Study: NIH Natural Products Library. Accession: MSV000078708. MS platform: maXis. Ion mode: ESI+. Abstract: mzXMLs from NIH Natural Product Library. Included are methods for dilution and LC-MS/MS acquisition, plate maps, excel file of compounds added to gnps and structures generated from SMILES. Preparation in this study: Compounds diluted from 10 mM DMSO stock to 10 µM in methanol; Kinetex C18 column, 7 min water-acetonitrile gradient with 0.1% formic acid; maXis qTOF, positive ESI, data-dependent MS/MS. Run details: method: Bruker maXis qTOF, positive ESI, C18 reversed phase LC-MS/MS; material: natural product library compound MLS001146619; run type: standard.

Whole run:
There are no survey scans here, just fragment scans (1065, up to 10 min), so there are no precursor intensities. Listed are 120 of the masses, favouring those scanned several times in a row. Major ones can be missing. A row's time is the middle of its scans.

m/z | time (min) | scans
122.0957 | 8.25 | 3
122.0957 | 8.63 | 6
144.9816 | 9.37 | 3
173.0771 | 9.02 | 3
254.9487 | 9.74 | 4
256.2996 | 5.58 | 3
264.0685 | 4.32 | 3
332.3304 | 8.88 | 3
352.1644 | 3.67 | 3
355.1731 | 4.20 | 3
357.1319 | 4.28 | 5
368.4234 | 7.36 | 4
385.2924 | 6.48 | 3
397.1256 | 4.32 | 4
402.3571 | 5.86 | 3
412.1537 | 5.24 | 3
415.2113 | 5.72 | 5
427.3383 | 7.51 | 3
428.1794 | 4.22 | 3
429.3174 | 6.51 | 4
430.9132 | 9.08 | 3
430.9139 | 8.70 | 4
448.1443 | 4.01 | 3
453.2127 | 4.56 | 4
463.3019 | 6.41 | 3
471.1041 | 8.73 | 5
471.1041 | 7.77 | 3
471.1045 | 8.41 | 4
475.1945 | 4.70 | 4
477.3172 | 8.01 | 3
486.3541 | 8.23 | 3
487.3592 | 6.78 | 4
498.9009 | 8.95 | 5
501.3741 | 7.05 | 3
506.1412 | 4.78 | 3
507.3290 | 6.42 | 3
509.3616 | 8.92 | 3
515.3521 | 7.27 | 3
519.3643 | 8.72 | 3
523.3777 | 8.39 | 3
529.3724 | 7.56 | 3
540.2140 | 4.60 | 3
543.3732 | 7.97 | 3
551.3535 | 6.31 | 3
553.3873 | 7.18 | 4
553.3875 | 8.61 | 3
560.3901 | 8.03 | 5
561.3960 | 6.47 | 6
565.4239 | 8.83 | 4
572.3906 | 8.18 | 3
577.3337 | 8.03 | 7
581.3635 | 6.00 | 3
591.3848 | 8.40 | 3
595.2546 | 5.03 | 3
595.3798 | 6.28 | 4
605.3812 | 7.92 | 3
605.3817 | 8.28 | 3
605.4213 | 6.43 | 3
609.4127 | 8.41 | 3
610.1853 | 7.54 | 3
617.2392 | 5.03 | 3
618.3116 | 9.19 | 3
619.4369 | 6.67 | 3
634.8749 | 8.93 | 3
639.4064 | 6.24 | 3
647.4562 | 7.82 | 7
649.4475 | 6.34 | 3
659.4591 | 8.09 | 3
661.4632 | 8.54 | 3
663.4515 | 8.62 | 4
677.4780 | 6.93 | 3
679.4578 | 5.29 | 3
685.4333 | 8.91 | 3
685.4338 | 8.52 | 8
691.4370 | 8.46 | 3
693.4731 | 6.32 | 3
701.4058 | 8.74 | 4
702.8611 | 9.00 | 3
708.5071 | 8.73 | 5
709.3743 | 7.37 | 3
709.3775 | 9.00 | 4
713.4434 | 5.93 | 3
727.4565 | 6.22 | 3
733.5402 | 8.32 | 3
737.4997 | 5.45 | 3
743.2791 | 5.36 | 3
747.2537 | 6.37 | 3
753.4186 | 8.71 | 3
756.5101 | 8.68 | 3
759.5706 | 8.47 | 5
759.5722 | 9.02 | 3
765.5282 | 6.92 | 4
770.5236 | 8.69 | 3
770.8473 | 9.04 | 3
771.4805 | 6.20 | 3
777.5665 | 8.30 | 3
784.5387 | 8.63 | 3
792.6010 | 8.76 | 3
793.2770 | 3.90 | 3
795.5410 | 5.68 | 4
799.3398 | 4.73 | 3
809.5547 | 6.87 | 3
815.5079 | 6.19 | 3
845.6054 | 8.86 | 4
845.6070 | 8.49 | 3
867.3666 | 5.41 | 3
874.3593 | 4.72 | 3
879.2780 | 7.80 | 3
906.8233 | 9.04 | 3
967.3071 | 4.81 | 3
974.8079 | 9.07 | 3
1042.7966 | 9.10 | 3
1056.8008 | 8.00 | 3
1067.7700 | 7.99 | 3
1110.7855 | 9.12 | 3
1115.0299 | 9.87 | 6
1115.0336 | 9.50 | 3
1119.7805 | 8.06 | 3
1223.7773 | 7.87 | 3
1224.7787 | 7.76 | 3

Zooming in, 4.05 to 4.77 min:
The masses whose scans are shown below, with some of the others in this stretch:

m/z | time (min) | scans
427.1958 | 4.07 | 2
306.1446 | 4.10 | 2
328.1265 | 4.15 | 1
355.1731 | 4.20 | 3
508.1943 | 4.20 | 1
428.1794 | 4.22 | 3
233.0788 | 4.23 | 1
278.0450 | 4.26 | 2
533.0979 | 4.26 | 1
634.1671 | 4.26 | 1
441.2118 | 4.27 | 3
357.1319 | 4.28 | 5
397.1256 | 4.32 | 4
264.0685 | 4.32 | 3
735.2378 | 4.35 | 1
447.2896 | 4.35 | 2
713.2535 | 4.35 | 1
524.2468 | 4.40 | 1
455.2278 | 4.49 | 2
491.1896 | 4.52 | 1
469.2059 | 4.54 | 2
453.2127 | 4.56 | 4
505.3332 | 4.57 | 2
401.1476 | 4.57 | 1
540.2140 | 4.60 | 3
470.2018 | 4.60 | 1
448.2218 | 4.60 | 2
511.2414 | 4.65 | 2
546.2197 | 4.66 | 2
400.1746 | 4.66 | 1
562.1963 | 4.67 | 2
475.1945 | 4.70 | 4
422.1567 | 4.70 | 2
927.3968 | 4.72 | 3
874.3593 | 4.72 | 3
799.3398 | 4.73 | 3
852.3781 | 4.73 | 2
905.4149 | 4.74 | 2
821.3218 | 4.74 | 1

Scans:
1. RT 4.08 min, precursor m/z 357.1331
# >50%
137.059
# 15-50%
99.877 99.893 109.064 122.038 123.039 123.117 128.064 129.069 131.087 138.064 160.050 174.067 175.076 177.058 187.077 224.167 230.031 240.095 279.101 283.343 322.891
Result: Tentative composition C20H21O6+.
Peak assignments:
279.101 C18H15O3+
187.077 C12H11O2+
175.076 C11H11O2+
137.059 C8H9O2+
131.087 C10H11+
129.069 C10H9+
123.117 C9H15+
109.064 C7H9O+

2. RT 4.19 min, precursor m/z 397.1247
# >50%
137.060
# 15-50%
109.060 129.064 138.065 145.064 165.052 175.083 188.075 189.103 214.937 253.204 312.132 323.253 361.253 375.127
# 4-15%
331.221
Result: Tentative composition C20H22NaO7+.

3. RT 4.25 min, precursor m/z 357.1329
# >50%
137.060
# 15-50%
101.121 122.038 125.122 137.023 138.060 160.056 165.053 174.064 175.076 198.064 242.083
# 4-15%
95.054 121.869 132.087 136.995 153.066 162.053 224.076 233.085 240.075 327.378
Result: Tentative composition C20H21O6+. A better scan would help confirm this. Some main peaks are unassigned, so the spectrum may be mixed.

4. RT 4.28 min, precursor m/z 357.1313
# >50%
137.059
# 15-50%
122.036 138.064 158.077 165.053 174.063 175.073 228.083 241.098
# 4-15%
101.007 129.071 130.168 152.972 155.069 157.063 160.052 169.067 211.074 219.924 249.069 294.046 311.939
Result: Tentative composition C20H21O6+. Some main peaks are unassigned, so the spectrum may be mixed.

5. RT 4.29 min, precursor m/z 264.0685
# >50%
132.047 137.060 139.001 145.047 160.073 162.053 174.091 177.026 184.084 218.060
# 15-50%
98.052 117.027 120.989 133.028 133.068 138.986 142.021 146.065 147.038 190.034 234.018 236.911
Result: Tentative composition C13H14NO3S+. A better scan would help confirm this. Some main peaks are unassigned, so the spectrum may be mixed.

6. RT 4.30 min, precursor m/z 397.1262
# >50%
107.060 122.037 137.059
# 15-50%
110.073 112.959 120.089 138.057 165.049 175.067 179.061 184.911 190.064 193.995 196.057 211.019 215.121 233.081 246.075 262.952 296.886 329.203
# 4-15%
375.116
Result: The ion is C20H22NaO7+. Another ion of the same compound would help confirm this. Some main peaks are unassigned, so the spectrum may be mixed.

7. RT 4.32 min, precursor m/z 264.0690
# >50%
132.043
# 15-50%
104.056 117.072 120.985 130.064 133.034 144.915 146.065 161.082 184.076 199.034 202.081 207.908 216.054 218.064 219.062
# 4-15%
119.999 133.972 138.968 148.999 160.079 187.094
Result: Tentative composition C13H14NO3S+.

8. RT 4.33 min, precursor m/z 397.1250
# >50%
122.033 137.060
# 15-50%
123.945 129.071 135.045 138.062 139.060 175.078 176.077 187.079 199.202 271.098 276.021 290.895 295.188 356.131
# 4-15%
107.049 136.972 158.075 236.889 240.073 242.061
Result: Tentative composition C20H22NaO7+. Another ion of the same compound would help confirm this.
Peak assignments:
271.098 C16H15O4+
139.060 C4H11O5+
137.060 C8H9O2+
135.045 C8H7O2+
129.071 C10H9+
107.049 C7H7O+

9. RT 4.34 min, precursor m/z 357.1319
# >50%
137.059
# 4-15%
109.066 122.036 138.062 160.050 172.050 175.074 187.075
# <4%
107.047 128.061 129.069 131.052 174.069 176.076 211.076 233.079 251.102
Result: [M+H]+ of C20H20O6; best candidate, uncertain: Conidendrin, COc1cc(C2c3cc(O)c(OC)cc3CC3C(=O)OCC32)ccc1O. Class: Lignan lactones.
Ranked candidates:
0.62 Conidendrin, COc1cc(C2c3cc(O)c(OC)cc3CC3C(=O)OCC32)ccc1O as [M+H]+
0.07 Nortrachelogenin, COc1cc(CC2COC(=O)C2(O)Cc2ccc(O)c(OC)c2)ccc1O as [M+H-H2O]+
0.31 not listed
Peak assignments:
187.075 C12H11O2+
175.074 C11H11O2+
137.059 C8H9O2+
109.066 C7H9O+

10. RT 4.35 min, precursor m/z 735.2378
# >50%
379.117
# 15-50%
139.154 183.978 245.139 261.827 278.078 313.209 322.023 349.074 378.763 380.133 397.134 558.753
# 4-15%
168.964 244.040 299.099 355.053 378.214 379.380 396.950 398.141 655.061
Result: Appears at about the same time as scan 9, and together they fit one molecule, C20H20O6, as [M+H]+ there and [2M+Na]+ here. [2M+Na]+ of C20H20O6; best candidate, uncertain: Conidendrin, COc1cc(C2c3cc(O)c(OC)cc3CC3C(=O)OCC32)ccc1O. Class: Lignan lactones. Another ion of the same compound would help confirm this.
Peak assignments:
299.099 C10H19O10+

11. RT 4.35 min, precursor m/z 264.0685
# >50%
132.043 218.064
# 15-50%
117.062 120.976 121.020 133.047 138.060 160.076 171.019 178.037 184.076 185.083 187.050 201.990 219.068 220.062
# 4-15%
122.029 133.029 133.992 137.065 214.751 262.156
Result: [M+H]+ of C13H13NO3S, probably CC1(C)SC2c3ccccc3C(=O)N2C1C(=O)O.
Ranked candidates for C13H13NO3S [M+H]+:
0.71 CC1(C)SC2c3ccccc3C(=O)N2C1C(=O)O
0.29 not listed
Peak assignments:
218.064 C12H12NOS+
184.076 C12H10NO+
160.076 C10H10NO+
133.992 C3H4NO3S+
133.029 C8H5O2+
132.043 C8H6NO+
122.029 C3H8NO2S+

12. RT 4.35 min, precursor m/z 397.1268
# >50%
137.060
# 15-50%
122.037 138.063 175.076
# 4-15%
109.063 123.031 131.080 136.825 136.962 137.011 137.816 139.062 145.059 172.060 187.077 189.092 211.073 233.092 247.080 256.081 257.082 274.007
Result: By mass alone: 131.080 C5H11N2O2+. Candidate ion formulas, none certain: C17H21N2O9+, score 0.09.

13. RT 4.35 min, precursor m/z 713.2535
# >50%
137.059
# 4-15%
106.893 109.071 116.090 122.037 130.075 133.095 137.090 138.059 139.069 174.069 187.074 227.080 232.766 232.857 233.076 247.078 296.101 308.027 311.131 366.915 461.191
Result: Appears at about the same time as scan 9, and together they fit one molecule, C20H20O6, as [M+H]+ there and [2M+H]+ here. The ion is then C40H41O12+.
Peak assignments:
311.131 C19H19O4+
247.078 C17H11O2+
187.074 C12H11O2+
137.059 C8H9O2+

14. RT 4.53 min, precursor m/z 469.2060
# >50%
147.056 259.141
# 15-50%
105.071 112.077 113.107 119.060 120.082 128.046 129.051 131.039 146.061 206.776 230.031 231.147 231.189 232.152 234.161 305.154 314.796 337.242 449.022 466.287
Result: Tentative composition C24H29N4O6+.
Ranked candidates for C24H28N4O6 [M+H]+:
0.49 lamifiban, N=C(N)c1ccc(C(=O)NC(Cc2ccc(O)cc2)C(=O)N2CCC(OCC(=O)O)CC2)cc1
0.51 not listed
Peak assignments:
337.242 C21H29N4+
259.141 C10H19N4O4+
234.161 C13H20N3O+
232.152 C11H22NO4+
231.189 C15H23N2+
147.056 C8H7N2O+
146.061 C9H8NO+
128.046 C4H6N3O2+
120.082 C8H10N+
119.060 C7H7N2+
113.107 C6H13N2+
112.077 C6H10NO+
105.071 C8H9+

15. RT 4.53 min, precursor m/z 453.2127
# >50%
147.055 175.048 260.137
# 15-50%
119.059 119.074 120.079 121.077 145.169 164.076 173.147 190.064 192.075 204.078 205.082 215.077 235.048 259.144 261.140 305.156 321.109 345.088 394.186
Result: [M+H]+ of C24H28N4O5; probably CC(C)CC(NC(=O)N1CC(=O)Nc2ccccc21)C(=O)NC(Cc1ccccc1)C(=O)O or a near isomer.
Ranked candidates for C24H28N4O5 [M+H]+:
0.32 CC(C)CC(NC(=O)N1CC(=O)Nc2ccccc21)C(=O)NC(Cc1ccccc1)C(=O)O
0.21 CCC(C)C(NC(=O)N1CC(=O)Nc2ccccc21)C(=O)NC(Cc1ccccc1)C(=O)O
0.47 not listed
Peak assignments:
321.109 C20H17O4+
305.156 C21H21O2+
259.144 C15H19N2O2+
215.077 C7H11N4O4+
205.082 C7H13N2O5+
204.078 C10H10N3O2+
190.064 C14H8N+
147.055 C8H7N2O+
145.169 C8H21N2+
121.077 C7H9N2+
119.059 C7H7N2+

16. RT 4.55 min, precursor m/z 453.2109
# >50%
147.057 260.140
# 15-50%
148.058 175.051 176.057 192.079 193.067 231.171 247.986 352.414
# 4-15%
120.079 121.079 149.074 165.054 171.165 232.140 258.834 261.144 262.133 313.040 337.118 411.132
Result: [M+H]+ of C24H28N4O5; probably CCC(C)C(NC(=O)N1CC(=O)Nc2ccccc21)C(=O)NC(Cc1ccccc1)C(=O)O or a near isomer. Class: Carboxylic acids and derivatives.
Ranked candidates for C24H28N4O5 [M+H]+:
0.43 CCC(C)C(NC(=O)N1CC(=O)Nc2ccccc21)C(=O)NC(Cc1ccccc1)C(=O)O
0.26 CC(C)CC(NC(=O)N1CC(=O)Nc2ccccc21)C(=O)NC(Cc1ccccc1)C(=O)O
0.31 not listed
Peak assignments:
337.118 C19H17N2O4+
262.133 C17H16N3+
260.140 C14H18N3O2+
193.067 C14H9O+
176.057 C6H10NO5+
175.051 C9H7N2O2+
165.054 C9H9O3+
147.057 C8H7N2O+
120.079 C8H10N+

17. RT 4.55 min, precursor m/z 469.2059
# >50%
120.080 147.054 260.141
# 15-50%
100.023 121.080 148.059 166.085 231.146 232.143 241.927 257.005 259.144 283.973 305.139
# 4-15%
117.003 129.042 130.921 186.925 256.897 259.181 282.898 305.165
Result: Tentative composition C24H29N4O6+.
Peak assignments:
259.181 C16H23N2O+
232.143 C13H18N3O+
231.146 C9H19N4O3+
147.054 C8H7N2O+
120.080 C8H10N+

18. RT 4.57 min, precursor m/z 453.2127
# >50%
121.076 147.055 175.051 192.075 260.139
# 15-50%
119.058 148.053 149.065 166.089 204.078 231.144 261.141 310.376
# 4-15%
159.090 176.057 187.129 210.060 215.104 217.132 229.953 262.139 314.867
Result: [M+H]+ of C24H28N4O5; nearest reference C(c1ccccc1)C(NC(=O)C(NC(=O)N1CC(=O)Nc2ccccc21)C(C)CC)C(=O)O, or a close isomer. Could also be CC(C)CC(NC(=O)N1CC(=O)Nc2ccccc21)C(=O)NC(Cc1ccccc1)C(=O)O.
Peak assignments:
262.139 C10H20N3O5+
260.139 C14H18N3O2+
231.144 C9H19N4O3+
204.078 C10H10N3O2+
192.075 C9H10N3O2+
175.051 C9H7N2O2+
147.055 C8H7N2O+
121.076 C7H9N2+

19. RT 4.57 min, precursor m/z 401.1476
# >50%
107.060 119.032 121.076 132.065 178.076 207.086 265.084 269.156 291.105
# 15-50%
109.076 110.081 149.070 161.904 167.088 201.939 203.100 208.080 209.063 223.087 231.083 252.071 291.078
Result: [M+H]+ of C24H20N2O4; probably Cc1c(OCC(=O)NCc2ccccn2)ccc2c(-c3ccccc3)cc(=O)oc12 or a near isomer. Class: Neoflavonoids.
Ranked candidates for C24H20N2O4 [M+H]+:
0.43 Cc1c(OCC(=O)NCc2ccccn2)ccc2c(-c3ccccc3)cc(=O)oc12
0.09 Cc1c(OCC(=O)NCc2cccnc2)ccc2c(-c3ccccc3)cc(=O)oc12
0.04 Cc1c(OCC(=O)NCc2ccncc2)ccc2c(-c3ccccc3)cc(=O)oc12
0.44 not listed
Peak assignments:
291.078 C17H11N2O3+
265.084 C17H13O3+
231.083 C17H11O+
223.087 C14H11N2O+
149.070 C8H9N2O+
132.065 C5H10NO3+
121.076 C7H9N2+
119.032 C4H7O4+
109.076 C6H9N2+
107.060 C6H7N2+

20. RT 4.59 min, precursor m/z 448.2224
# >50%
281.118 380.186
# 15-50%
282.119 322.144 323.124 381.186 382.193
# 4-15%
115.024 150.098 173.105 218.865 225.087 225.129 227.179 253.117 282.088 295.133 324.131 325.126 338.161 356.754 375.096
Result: Level 3: C26H29N3O4 | [M+H]+ | Cc1c(CCC(=O)NCCCn2ccnc2)c(=O)oc2c(C)c3oc4c(c3cc12)CCCC4 or isomer.
Peak assignments:
382.193 C25H24N3O+
380.186 C23H26NO4+
322.144 C20H20NO3+
295.133 C19H19O3+
281.118 C18H17O3+
253.117 C12H17N2O4+
225.087 C10H13N2O4+

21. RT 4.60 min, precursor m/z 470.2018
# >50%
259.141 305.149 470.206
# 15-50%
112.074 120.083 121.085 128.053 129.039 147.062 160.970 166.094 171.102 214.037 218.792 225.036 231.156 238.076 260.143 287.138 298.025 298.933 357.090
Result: Appears at about the same time as scan 20, and the two masses fit one molecule, C26H29N3O4, as [M+H]+ there and [M+Na]+ here. [M+Na]+ of C26H29N3O4, probably Cc1c(CCC(=O)NCCCn2ccnc2)c(=O)oc2c(C)c3oc4c(c3cc12)CCCC4. Another ion of the same compound would help confirm this.
Peak assignments:
470.206 C26H29N3NaO4+ precursor
259.141 C13H20N2NaO2+
171.102 C9H15O3+
166.094 C6H13N3NaO+
121.085 C5H13O3+
112.074 C4H11NNaO+

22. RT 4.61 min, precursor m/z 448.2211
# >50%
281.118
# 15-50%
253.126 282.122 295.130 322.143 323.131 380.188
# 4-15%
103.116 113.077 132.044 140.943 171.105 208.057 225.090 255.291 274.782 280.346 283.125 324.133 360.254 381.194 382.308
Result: Elutes with scan 21, and the two masses fit one molecule, C26H29N3O4, as [M+Na]+ there and [M+H]+ here. Level 3: C26H29N3O4 | [M+H]+ | c12cc3c4c(oc3c(C)c1oc(=O)c(CCC(=O)NCCCn1ccnc1)c2C)CCCC4 or isomer. (Coumarins and derivatives).
Peak assignments:
380.188 C23H26NO4+
324.133 C18H18N3O3+
323.131 C20H19O4+
322.143 C20H20NO3+
295.130 C19H19O3+
281.118 C18H17O3+
253.126 C17H17O2+

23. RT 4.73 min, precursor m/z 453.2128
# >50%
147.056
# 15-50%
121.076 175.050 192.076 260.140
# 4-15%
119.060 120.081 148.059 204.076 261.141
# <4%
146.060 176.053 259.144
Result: [M+H]+ of C24H28N4O5; a weak lead is CC(C)CC(NC(=O)N1CC(=O)Nc2ccccc21)C(=O)NC(Cc1ccccc1)C(=O)O or something close to it. Class: Carboxylic acids and derivatives.
Peak assignments:
260.140 C14H18N3O2+
204.076 C10H10N3O2+
192.076 C9H10N3O2+
175.050 C9H7N2O2+
147.056 C8H7N2O+
121.076 C7H9N2+
120.081 C8H10N+
119.060 C7H7N2+

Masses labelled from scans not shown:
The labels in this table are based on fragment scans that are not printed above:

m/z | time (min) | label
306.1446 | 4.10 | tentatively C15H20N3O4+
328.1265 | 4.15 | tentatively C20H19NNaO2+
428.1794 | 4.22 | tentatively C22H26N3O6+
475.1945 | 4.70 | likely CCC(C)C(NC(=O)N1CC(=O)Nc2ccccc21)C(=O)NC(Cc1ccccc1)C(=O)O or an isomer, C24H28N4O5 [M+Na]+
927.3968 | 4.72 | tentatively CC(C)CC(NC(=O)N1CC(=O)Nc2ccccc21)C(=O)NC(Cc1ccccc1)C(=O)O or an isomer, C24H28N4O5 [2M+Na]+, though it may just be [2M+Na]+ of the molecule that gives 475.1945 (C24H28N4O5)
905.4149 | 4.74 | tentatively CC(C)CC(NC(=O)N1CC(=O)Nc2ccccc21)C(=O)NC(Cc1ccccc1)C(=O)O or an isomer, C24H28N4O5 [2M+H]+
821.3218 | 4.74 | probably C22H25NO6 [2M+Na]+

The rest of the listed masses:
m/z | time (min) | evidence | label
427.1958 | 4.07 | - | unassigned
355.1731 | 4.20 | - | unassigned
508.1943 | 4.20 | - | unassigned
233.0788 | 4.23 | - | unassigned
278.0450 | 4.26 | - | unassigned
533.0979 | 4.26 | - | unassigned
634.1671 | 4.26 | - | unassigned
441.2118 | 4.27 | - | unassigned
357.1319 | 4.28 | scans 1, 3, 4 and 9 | tentatively Conidendrin, C20H20O6 [M+H]+
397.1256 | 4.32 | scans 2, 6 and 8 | tentatively C20H22NaO7+
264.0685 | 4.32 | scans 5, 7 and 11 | likely CC1(C)SC2c3ccccc3C(=O)N2C1C(=O)O, C13H13NO3S [M+H]+
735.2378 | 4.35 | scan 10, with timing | probably [2M+Na]+ of the molecule that gives 357.1319 (tentatively Conidendrin)
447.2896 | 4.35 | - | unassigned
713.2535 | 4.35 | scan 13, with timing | probably [2M+H]+ of the molecule that gives 357.1319 (tentatively Conidendrin)
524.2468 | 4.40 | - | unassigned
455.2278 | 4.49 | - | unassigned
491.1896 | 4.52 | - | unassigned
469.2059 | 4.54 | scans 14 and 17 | tentatively C24H29N4O6+
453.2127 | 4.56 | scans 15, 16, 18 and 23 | likely CC(C)CC(NC(=O)N1CC(=O)Nc2ccccc21)C(=O)NC(Cc1ccccc1)C(=O)O or an isomer, C24H28N4O5 [M+H]+
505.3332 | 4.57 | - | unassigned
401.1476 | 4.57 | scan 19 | likely Cc1c(OCC(=O)NCc2ccccn2)ccc2c(-c3ccccc3)cc(=O)oc12 or an isomer, C24H20N2O4 [M+H]+
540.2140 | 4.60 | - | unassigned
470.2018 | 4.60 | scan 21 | likely Cc1c(CCC(=O)NCCCn2ccnc2)c(=O)oc2c(C)c3oc4c(c3cc12)CCCC4, C26H29N3O4 [M+Na]+
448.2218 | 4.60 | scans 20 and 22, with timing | probably [M+H]+ of the molecule that gives 470.2018 (C26H29N3O4)
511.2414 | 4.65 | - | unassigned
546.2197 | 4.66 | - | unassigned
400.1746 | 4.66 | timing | probably [M+H]+ of the molecule that gives 821.3218 (C22H25NO6)
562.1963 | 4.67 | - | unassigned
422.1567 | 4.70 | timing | probably [M+Na]+ of the molecule that gives 821.3218 (C22H25NO6)
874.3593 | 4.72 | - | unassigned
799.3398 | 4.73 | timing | probably [2M+H]+ of the molecule that gives 821.3218 (C22H25NO6)
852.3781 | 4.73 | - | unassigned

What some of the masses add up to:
- At 4.28 min, 3 masses probably come from one molecule, tentatively Conidendrin (C20H20O6): 357.1319 [M+H]+, 713.2535 [2M+H]+ and 735.2378 [2M+Na]+.
- At 4.60 min, 2 masses probably come from one molecule, likely Cc1c(CCC(=O)NCCCn2ccnc2)c(=O)oc2c(C)c3oc4c(c3cc12)CCCC4 (C26H29N3O4): 470.2018 [M+Na]+ and 448.2218 [M+H]+.
- At 4.74 min, 4 masses probably come from one molecule, C22H25NO6: 821.3218 [2M+Na]+, 400.1746 [M+H]+, 422.1567 [M+Na]+ and 799.3398 [2M+H]+.